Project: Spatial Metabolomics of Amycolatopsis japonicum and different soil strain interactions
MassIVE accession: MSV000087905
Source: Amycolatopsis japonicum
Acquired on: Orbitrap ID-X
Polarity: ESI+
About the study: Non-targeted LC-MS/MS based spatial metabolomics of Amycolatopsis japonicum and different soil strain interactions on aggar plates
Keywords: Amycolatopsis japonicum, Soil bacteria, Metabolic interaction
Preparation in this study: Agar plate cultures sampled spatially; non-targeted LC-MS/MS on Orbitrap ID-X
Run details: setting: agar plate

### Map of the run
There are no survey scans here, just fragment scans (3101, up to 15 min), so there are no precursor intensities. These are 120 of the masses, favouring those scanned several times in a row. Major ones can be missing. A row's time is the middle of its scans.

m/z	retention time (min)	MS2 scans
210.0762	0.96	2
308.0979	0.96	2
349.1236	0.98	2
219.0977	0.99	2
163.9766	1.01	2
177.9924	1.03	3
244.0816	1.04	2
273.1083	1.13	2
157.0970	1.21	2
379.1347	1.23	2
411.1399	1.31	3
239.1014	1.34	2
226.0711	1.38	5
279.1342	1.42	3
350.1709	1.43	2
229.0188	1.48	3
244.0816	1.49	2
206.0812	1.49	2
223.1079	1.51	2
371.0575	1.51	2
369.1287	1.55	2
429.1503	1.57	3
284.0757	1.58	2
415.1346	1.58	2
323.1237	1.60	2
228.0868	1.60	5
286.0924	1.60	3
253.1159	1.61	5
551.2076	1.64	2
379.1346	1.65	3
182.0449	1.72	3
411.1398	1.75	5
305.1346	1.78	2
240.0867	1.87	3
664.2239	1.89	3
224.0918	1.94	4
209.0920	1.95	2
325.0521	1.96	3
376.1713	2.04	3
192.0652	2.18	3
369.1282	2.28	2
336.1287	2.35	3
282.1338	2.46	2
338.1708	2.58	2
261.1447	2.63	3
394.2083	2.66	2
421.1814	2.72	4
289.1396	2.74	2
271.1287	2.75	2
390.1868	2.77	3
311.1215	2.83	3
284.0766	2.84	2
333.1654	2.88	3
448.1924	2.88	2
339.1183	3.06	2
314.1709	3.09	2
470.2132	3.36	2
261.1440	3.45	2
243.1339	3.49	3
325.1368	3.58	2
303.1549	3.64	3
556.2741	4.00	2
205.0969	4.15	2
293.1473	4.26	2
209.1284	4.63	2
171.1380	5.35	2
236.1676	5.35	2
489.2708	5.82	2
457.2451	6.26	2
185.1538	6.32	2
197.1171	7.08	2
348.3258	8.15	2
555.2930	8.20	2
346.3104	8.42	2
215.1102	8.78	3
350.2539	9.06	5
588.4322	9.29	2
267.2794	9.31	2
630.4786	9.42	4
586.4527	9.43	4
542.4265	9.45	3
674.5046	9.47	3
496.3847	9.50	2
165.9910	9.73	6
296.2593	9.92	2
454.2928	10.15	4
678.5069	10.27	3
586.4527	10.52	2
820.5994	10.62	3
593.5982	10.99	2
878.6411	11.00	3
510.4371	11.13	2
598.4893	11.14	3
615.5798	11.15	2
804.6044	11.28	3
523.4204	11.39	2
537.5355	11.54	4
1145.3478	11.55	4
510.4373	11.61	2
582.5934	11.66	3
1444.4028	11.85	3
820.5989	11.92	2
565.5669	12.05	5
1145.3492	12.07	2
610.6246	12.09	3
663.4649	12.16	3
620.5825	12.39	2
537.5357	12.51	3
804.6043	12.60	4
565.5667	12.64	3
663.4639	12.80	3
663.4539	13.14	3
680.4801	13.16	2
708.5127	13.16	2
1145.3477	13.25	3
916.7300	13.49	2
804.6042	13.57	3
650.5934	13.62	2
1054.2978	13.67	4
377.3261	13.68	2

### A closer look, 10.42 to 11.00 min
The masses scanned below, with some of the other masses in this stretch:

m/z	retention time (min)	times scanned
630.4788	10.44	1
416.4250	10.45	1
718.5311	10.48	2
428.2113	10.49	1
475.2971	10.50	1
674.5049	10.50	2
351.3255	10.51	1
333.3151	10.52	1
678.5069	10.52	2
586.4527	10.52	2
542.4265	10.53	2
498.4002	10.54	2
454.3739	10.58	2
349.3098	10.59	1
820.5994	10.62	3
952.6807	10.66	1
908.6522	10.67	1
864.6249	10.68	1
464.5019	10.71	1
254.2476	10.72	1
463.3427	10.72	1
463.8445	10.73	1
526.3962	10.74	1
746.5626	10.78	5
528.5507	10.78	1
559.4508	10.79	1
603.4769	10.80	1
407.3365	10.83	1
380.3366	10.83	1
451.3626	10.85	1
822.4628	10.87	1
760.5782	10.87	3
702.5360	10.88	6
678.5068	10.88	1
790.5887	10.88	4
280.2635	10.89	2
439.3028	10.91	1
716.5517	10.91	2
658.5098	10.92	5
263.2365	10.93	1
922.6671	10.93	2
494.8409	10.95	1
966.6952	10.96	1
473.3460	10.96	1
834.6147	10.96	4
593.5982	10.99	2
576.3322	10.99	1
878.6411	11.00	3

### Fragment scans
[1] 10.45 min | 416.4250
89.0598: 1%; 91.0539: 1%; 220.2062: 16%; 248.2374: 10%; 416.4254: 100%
Likely formula C29H54N ([M]+, ion C29H54N+). Confidence 0.96. Class: Pyridines and derivatives.
Structure candidates for C29H54N [M]+, most likely first: 4-decyl-1-tetradecylpyridin-1-ium, CCCCCCCCCCCCCC[n+]1ccc(CCCCCCCCCC)cc1, p=0.21 | 3-decyl-1-tetradecylpyridin-1-ium, CCCCCCCCCCCCCC[n+]1cccc(CCCCCCCCCC)c1, p=0.14 | 1,4-didodecylpyridin-1-ium, CCCCCCCCCCCCc1cc[n+](CCCCCCCCCCCC)cc1, p=0.05 | 3,4-dipentyl-1-tetradecylpyridin-1-ium, CCCCCCCCCCCCCC[n+]1ccc(CCCCC)c(CCCCC)c1, p=0.05 | 3,5-dipentyl-1-tetradecylpyridin-1-ium, CCCCCCCCCCCCCC[n+]1cc(CCCCC)cc(CCCCC)c1, p=0.04 | none of these, p=0.51
Peak assignments: m/z 91.0539 C7H7+ | m/z 220.2062 C15H26N+ | m/z 248.2374 C17H30N+ | m/z 416.4254 precursor

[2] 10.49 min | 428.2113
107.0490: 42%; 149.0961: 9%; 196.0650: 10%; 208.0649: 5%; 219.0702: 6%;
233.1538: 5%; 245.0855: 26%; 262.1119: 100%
Tentative composition C22H30N5O2S+. Confidence 0.81.
Peak assignments: m/z 107.0490 C7H7O+ | m/z 149.0961 C10H13O+ | m/z 196.0650 C7H10N5S+ | m/z 208.0649 C8H10N5S+ | m/z 219.0702 C10H11N4S+ | m/z 233.1538 C15H21O2+ | m/z 245.0855 C12H13N4S+ | m/z 262.1119 C12H16N5S+

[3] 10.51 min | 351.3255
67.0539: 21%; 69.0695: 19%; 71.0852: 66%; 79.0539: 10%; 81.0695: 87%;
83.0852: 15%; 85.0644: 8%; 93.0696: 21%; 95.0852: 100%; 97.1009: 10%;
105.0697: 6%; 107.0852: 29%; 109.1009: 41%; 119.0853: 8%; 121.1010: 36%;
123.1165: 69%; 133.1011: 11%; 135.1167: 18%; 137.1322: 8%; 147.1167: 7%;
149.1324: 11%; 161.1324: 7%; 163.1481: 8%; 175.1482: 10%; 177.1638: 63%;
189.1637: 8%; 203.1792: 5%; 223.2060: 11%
The ion is C23H43O2+. Confidence 0.98.
Peak assignments: m/z 67.0539 C5H7+ | m/z 69.0695 C5H9+ | m/z 71.0852 C5H11+ | m/z 79.0539 C6H7+ | m/z 81.0695 C6H9+ | m/z 83.0852 C6H11+ | m/z 85.0644 C5H9O+ | m/z 93.0696 C7H9+ | m/z 95.0852 C7H11+ | m/z 97.1009 C7H13+ | m/z 105.0697 C8H9+ | m/z 107.0852 C8H11+ | m/z 109.1009 C8H13+ | m/z 119.0853 C9H11+ | m/z 121.1010 C9H13+ | m/z 123.1165 C9H15+ | m/z 133.1011 C10H13+ | m/z 135.1167 C10H15+ | m/z 137.1322 C10H17+ | m/z 147.1167 C11H15+ | m/z 149.1324 C11H17+ | m/z 161.1324 C12H17+ | m/z 163.1481 C12H19+ | m/z 175.1482 C13H19+ | m/z 177.1638 C13H21+ | m/z 189.1637 C14H21+ | m/z 223.2060 C15H27O+

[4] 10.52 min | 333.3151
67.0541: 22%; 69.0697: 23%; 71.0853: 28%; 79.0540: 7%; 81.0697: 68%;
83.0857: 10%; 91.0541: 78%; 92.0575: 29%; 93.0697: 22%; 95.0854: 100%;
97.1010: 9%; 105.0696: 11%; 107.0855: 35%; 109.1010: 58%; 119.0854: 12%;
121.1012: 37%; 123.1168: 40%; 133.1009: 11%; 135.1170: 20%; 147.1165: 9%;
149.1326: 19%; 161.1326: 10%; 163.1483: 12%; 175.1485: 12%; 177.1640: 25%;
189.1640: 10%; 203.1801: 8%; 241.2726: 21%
The ion is C23H41O+. Confidence 0.99.
Peak assignments: m/z 67.0541 C5H7+ | m/z 69.0697 C5H9+ | m/z 71.0853 C5H11+ | m/z 79.0540 C6H7+ | m/z 81.0697 C6H9+ | m/z 83.0857 C6H11+ | m/z 91.0541 C7H7+ | m/z 93.0697 C7H9+ | m/z 95.0854 C7H11+ | m/z 97.1010 C7H13+ | m/z 105.0696 C8H9+ | m/z 107.0855 C8H11+ | m/z 109.1010 C8H13+ | m/z 119.0854 C9H11+ | m/z 121.1012 C9H13+ | m/z 123.1168 C9H15+ | m/z 133.1009 C10H13+ | m/z 135.1170 C10H15+ | m/z 147.1165 C11H15+ | m/z 149.1326 C11H17+ | m/z 161.1326 C12H17+ | m/z 163.1483 C12H19+ | m/z 175.1485 C13H19+ | m/z 177.1640 C13H21+ | m/z 189.1640 C14H21+ | m/z 203.1801 C15H23+

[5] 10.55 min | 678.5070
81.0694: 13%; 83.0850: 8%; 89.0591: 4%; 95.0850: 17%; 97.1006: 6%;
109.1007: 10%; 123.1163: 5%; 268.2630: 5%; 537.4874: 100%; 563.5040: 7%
Lipid: PE 31:0 (C36H72NO8P, [M+H]+).
Peak assignments: m/z 81.0694 C6H9+ | m/z 83.0850 C6H11+ | m/z 95.0850 C7H11+ | m/z 97.1006 C7H13+ | m/z 109.1007 C8H13+ | m/z 123.1163 C9H15+ | m/z 268.2630 C17H34NO+ | m/z 537.4874 C34H65O4+

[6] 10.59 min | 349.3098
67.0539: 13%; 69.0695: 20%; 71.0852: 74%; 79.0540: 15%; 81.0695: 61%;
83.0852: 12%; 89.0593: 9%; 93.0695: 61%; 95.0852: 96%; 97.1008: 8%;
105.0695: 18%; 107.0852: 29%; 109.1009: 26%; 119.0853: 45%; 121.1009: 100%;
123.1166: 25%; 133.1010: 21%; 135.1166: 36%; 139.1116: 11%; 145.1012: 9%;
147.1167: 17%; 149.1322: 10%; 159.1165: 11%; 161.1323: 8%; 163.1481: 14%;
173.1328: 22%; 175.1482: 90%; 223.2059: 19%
The ion is C23H41O2+. Confidence 1.00.
Peak assignments: m/z 67.0539 C5H7+ | m/z 69.0695 C5H9+ | m/z 71.0852 C5H11+ | m/z 79.0540 C6H7+ | m/z 81.0695 C6H9+ | m/z 83.0852 C6H11+ | m/z 93.0695 C7H9+ | m/z 95.0852 C7H11+ | m/z 97.1008 C7H13+ | m/z 105.0695 C8H9+ | m/z 107.0852 C8H11+ | m/z 109.1009 C8H13+ | m/z 119.0853 C9H11+ | m/z 121.1009 C9H13+ | m/z 123.1166 C9H15+ | m/z 133.1010 C10H13+ | m/z 135.1166 C10H15+ | m/z 139.1116 C9H15O+ | m/z 145.1012 C11H13+ | m/z 147.1167 C11H15+ | m/z 149.1322 C11H17+ | m/z 159.1165 C12H15+ | m/z 161.1323 C12H17+ | m/z 163.1481 C12H19+ | m/z 173.1328 C13H17+ | m/z 175.1482 C13H19+ | m/z 223.2059 C15H27O+

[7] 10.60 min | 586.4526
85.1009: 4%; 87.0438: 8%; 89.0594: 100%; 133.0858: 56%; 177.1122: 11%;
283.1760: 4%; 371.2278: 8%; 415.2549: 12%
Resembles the [M+NH4]+ spectrum of Polidocanol (CCCCCCCCCCCCOCCOCCOCCOCCOCCOCCOCCOCCOCCO, m/z 600.4681); the precursor differs by -CH2. That gives C29H60O10 ([M+NH4]+). Suggests one CH2 fewer (demethylated form or lower homolog). The link is tentative.
Peak assignments: m/z 85.1009 C6H13+ | m/z 87.0438 C4H7O2+ | m/z 89.0594 C4H9O2+ | m/z 133.0858 C6H13O3+ | m/z 177.1122 C8H17O4+ | m/z 371.2278 C16H35O9+

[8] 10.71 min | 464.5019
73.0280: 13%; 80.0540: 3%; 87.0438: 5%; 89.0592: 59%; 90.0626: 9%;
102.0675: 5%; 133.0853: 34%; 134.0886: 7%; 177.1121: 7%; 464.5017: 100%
By mass alone: 133.0853 C6H13O3+, 89.0592 C4H9O2+, 87.0438 C4H7O2+, 73.0280 C3H5O2+.

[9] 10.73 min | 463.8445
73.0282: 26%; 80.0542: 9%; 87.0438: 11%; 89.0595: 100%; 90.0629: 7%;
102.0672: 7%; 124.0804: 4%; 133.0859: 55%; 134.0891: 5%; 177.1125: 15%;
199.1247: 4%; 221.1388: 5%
By mass alone: 133.0859 C6H13O3+, 89.0595 C4H9O2+, 87.0438 C4H7O2+, 73.0282 C3H5O2+.

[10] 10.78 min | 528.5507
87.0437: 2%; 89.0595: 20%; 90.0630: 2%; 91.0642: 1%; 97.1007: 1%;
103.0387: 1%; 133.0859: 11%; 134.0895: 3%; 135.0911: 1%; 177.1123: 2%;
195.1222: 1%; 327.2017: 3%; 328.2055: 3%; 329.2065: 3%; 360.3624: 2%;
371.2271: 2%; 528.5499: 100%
By mass alone: 133.0859 C6H13O3+, 103.0387 C4H7O3+, 89.0595 C4H9O2+, 87.0437 C4H7O2+.

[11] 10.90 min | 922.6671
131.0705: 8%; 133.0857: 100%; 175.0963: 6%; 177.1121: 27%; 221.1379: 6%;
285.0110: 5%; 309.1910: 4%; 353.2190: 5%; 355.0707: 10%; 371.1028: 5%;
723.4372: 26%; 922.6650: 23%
Tentative composition C45H96NO17+. This spectrum alone may not be enough to confirm it. Confidence 0.50.
Structure candidates for C45H92O17 [M+NH4]+, most likely first: CCCCCCCCCCCCCOCCOCCOCCOCCOCCOCCOCCOCCOCCOCCOCCOCCOCCOCCOCCOCCO, p=0.15 | CC(C)CCCCCCCCCCOCCOCCOCCOCCOCCOCCOCCOCCOCCOCCOCCOCCOCCOCCOCCOCCO, p=0.04 | none of these, p=0.81
Peak assignments: m/z 131.0705 C6H11O3+ | m/z 133.0857 C6H13O3+ | m/z 175.0963 C8H15O4+ | m/z 177.1121 C8H17O4+ | m/z 221.1379 C10H21O5+ | m/z 309.1910 C14H29O7+ | m/z 723.4372 C32H67O17+ | m/z 922.6650 precursor

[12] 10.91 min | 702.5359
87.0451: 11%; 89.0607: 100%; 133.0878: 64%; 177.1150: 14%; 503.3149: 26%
Tentative composition C35H76NO12+.

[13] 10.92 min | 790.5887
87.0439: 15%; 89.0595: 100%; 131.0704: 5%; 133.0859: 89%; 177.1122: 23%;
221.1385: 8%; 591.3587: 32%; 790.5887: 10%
Likely formula C39H80O14 ([M+NH4]+, ion C39H84NO14+). Confidence 0.77. Class: Organooxygen compounds.
Peak assignments: m/z 87.0439 C4H7O2+ | m/z 89.0595 C4H9O2+ | m/z 131.0704 C6H11O3+ | m/z 133.0859 C6H13O3+ | m/z 177.1122 C8H17O4+ | m/z 221.1385 C10H21O5+ | m/z 591.3587 C26H55O14+ | m/z 790.5887 precursor

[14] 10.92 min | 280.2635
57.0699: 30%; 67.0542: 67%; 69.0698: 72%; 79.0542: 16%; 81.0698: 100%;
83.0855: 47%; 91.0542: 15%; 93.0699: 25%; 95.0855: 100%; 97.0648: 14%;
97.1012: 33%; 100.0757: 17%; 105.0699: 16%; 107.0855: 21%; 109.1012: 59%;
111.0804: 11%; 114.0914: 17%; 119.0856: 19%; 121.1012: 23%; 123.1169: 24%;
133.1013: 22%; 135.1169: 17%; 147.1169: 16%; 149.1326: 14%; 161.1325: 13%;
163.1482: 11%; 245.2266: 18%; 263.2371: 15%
The ion is C18H34NO+. Confidence 1.00. Class: Fatty Acyls.
Peak assignments: m/z 57.0699 C4H9+ | m/z 67.0542 C5H7+ | m/z 69.0698 C5H9+ | m/z 79.0542 C6H7+ | m/z 81.0698 C6H9+ | m/z 83.0855 C6H11+ | m/z 91.0542 C7H7+ | m/z 93.0699 C7H9+ | m/z 95.0855 C7H11+ | m/z 97.0648 C6H9O+ | m/z 97.1012 C7H13+ | m/z 100.0757 C5H10NO+ | m/z 105.0699 C8H9+ | m/z 107.0855 C8H11+ | m/z 109.1012 C8H13+ | m/z 111.0804 C7H11O+ | m/z 114.0914 C6H12NO+ | m/z 119.0856 C9H11+ | m/z 121.1012 C9H13+ | m/z 123.1169 C9H15+ | m/z 133.1013 C10H13+ | m/z 135.1169 C10H15+ | m/z 147.1169 C11H15+ | m/z 149.1326 C11H17+ | m/z 163.1482 C12H19+ | m/z 245.2266 C18H29+ (loss of H2O + NH3) | m/z 263.2371 C18H31O+ (loss of NH3)

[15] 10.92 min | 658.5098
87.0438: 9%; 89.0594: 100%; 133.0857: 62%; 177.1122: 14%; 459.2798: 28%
Likely formula C33H68O11 ([M+NH4]+, ion C33H72NO11+). Confidence 0.78. Class: Organooxygen compounds.
Structure candidates for C33H68O11 [M+NH4]+, most likely first: C13-Alcohol-10-ethoxylate, CCCCCCCCCCCCCOCCOCCOCCOCCOCCOCCOCCOCCOCCOCCO, p=0.23 | CCCCCCCCCCCC(C)OCCOCCOCCOCCOCCOCCOCCOCCOCCOCCO, p=0.20 | CC(C)CCCCCCCCCCOCCOCCOCCOCCOCCOCCOCCOCCOCCOCCO, p=0.05 | none of these, p=0.52
Peak assignments: m/z 87.0438 C4H7O2+ | m/z 89.0594 C4H9O2+ | m/z 133.0857 C6H13O3+ | m/z 177.1122 C8H17O4+ | m/z 459.2798 C20H43O11+

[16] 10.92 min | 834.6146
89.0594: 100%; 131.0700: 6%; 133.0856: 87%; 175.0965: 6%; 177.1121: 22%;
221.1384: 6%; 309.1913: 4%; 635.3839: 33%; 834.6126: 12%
Likely formula C41H84O15 ([M+NH4]+, ion C41H88NO15+). Confidence 0.75. Class: Organooxygen compounds. This scan alone may not settle the call.
Structure candidates for C41H84O15 [M+NH4]+, most likely first: CCCCCCCCCCCCCOCCOCCOCCOCCOCCOCCOCCOCCOCCOCCOCCOCCOCCOCCO, p=0.35 | CC(C)CCCCCCCCCCOCCOCCOCCOCCOCCOCCOCCOCCOCCOCCOCCOCCOCCOCCO, p=0.03 | none of these, p=0.62
Peak assignments: m/z 89.0594 C4H9O2+ | m/z 131.0700 C6H11O3+ | m/z 133.0856 C6H13O3+ | m/z 175.0965 C8H15O4+ | m/z 177.1121 C8H17O4+ | m/z 221.1384 C10H21O5+ | m/z 309.1913 C14H29O7+ | m/z 635.3839 C28H59O15+ | m/z 834.6126 precursor

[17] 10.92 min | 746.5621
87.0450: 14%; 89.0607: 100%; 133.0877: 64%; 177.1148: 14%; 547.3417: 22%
Tentative composition C37H80NO13+.

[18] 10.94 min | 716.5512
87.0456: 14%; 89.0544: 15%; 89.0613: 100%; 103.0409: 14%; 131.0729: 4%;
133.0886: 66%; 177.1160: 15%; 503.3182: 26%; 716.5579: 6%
Tentative composition C36H78NO12+. This scan alone may not settle the call. Some main peaks are unassigned, so the spectrum may be mixed.

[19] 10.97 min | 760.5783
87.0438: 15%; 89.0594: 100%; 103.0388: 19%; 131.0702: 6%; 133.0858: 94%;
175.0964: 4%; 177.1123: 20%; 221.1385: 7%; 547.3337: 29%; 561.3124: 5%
Likely formula C38H78O13 ([M+NH4]+, ion C38H82NO13+). Confidence 0.80. Class: Organooxygen compounds.
Structure candidates for C38H78O13 [M+NH4]+, most likely first: CCCCCCCCCCCCCCOCCOCCOCCOCCOCCOCCOCCOCCOCCOCCOCCOCCO, p=0.36 | CCCCCCCCCCCCC(C)OCCOCCOCCOCCOCCOCCOCCOCCOCCOCCOCCOCCO (in silico), p=0.03 | none of these, p=0.61
Peak assignments: m/z 87.0438 C4H7O2+ | m/z 89.0594 C4H9O2+ | m/z 103.0388 C4H7O3+ | m/z 131.0702 C6H11O3+ | m/z 133.0858 C6H13O3+ | m/z 175.0964 C8H15O4+ | m/z 177.1123 C8H17O4+ | m/z 221.1385 C10H21O5+

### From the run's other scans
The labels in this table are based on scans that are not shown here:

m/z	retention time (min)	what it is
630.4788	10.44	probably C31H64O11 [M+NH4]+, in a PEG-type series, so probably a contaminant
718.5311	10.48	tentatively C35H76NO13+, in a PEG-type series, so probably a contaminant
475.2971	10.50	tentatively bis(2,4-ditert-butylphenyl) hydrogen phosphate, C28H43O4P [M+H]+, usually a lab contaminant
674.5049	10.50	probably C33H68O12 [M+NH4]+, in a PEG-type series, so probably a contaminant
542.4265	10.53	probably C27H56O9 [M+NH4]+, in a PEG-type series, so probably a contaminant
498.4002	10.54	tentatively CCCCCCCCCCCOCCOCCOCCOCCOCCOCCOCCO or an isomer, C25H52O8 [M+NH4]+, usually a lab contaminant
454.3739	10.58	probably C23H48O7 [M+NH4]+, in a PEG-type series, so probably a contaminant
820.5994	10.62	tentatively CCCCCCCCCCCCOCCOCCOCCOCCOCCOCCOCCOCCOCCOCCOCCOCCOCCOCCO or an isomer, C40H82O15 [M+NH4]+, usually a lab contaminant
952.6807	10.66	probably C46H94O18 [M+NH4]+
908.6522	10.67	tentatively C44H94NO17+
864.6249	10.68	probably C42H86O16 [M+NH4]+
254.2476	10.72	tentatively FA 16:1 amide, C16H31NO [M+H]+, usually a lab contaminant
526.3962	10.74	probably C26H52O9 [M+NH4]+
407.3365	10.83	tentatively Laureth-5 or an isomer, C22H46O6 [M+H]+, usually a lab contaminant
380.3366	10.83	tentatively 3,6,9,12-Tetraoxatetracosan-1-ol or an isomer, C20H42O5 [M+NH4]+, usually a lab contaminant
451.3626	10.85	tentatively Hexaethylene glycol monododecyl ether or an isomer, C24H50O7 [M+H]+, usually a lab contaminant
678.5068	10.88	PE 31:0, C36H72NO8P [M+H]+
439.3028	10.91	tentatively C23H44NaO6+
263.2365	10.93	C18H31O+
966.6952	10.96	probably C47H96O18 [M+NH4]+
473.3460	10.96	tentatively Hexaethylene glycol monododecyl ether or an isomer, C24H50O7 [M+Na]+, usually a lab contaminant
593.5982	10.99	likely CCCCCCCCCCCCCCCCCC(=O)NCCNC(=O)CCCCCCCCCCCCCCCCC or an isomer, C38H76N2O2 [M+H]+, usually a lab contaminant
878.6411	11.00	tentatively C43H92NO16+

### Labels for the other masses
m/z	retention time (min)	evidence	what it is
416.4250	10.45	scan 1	probably C29H54N [M]+
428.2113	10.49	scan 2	tentatively C22H30N5O2S+
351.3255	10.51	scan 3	C23H43O2+
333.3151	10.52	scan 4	C23H41O+
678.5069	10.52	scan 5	PE 31:0, C36H72NO8P [M+H]+
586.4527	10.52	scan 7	probably C29H60O10 [M+NH4]+, in a PEG-type series, so probably a contaminant
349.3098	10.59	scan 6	C23H41O2+
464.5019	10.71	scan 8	unknown
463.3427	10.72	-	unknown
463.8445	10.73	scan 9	unknown
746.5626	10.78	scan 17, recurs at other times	tentatively C37H80NO13+ (perhaps background, or a peak's tail)
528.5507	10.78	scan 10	unknown
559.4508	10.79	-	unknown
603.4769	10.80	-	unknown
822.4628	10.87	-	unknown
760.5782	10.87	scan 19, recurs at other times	probably C38H78O13 [M+NH4]+ (perhaps background, or a peak's tail)
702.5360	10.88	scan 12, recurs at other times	tentatively C35H76NO12+ (perhaps background, or a peak's tail)
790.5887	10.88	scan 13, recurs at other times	probably C39H80O14 [M+NH4]+ (perhaps background, or a peak's tail)
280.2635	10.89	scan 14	C18H34NO+
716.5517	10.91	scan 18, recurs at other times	tentatively C36H78NO12+ (the spectrum may be mixed) (perhaps background, or a peak's tail)
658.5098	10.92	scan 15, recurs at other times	probably C33H68O11 [M+NH4]+ (perhaps background, or a peak's tail)
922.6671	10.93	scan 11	tentatively C45H96NO17+
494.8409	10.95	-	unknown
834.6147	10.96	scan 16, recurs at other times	probably C41H84O15 [M+NH4]+ (perhaps background, or a peak's tail)
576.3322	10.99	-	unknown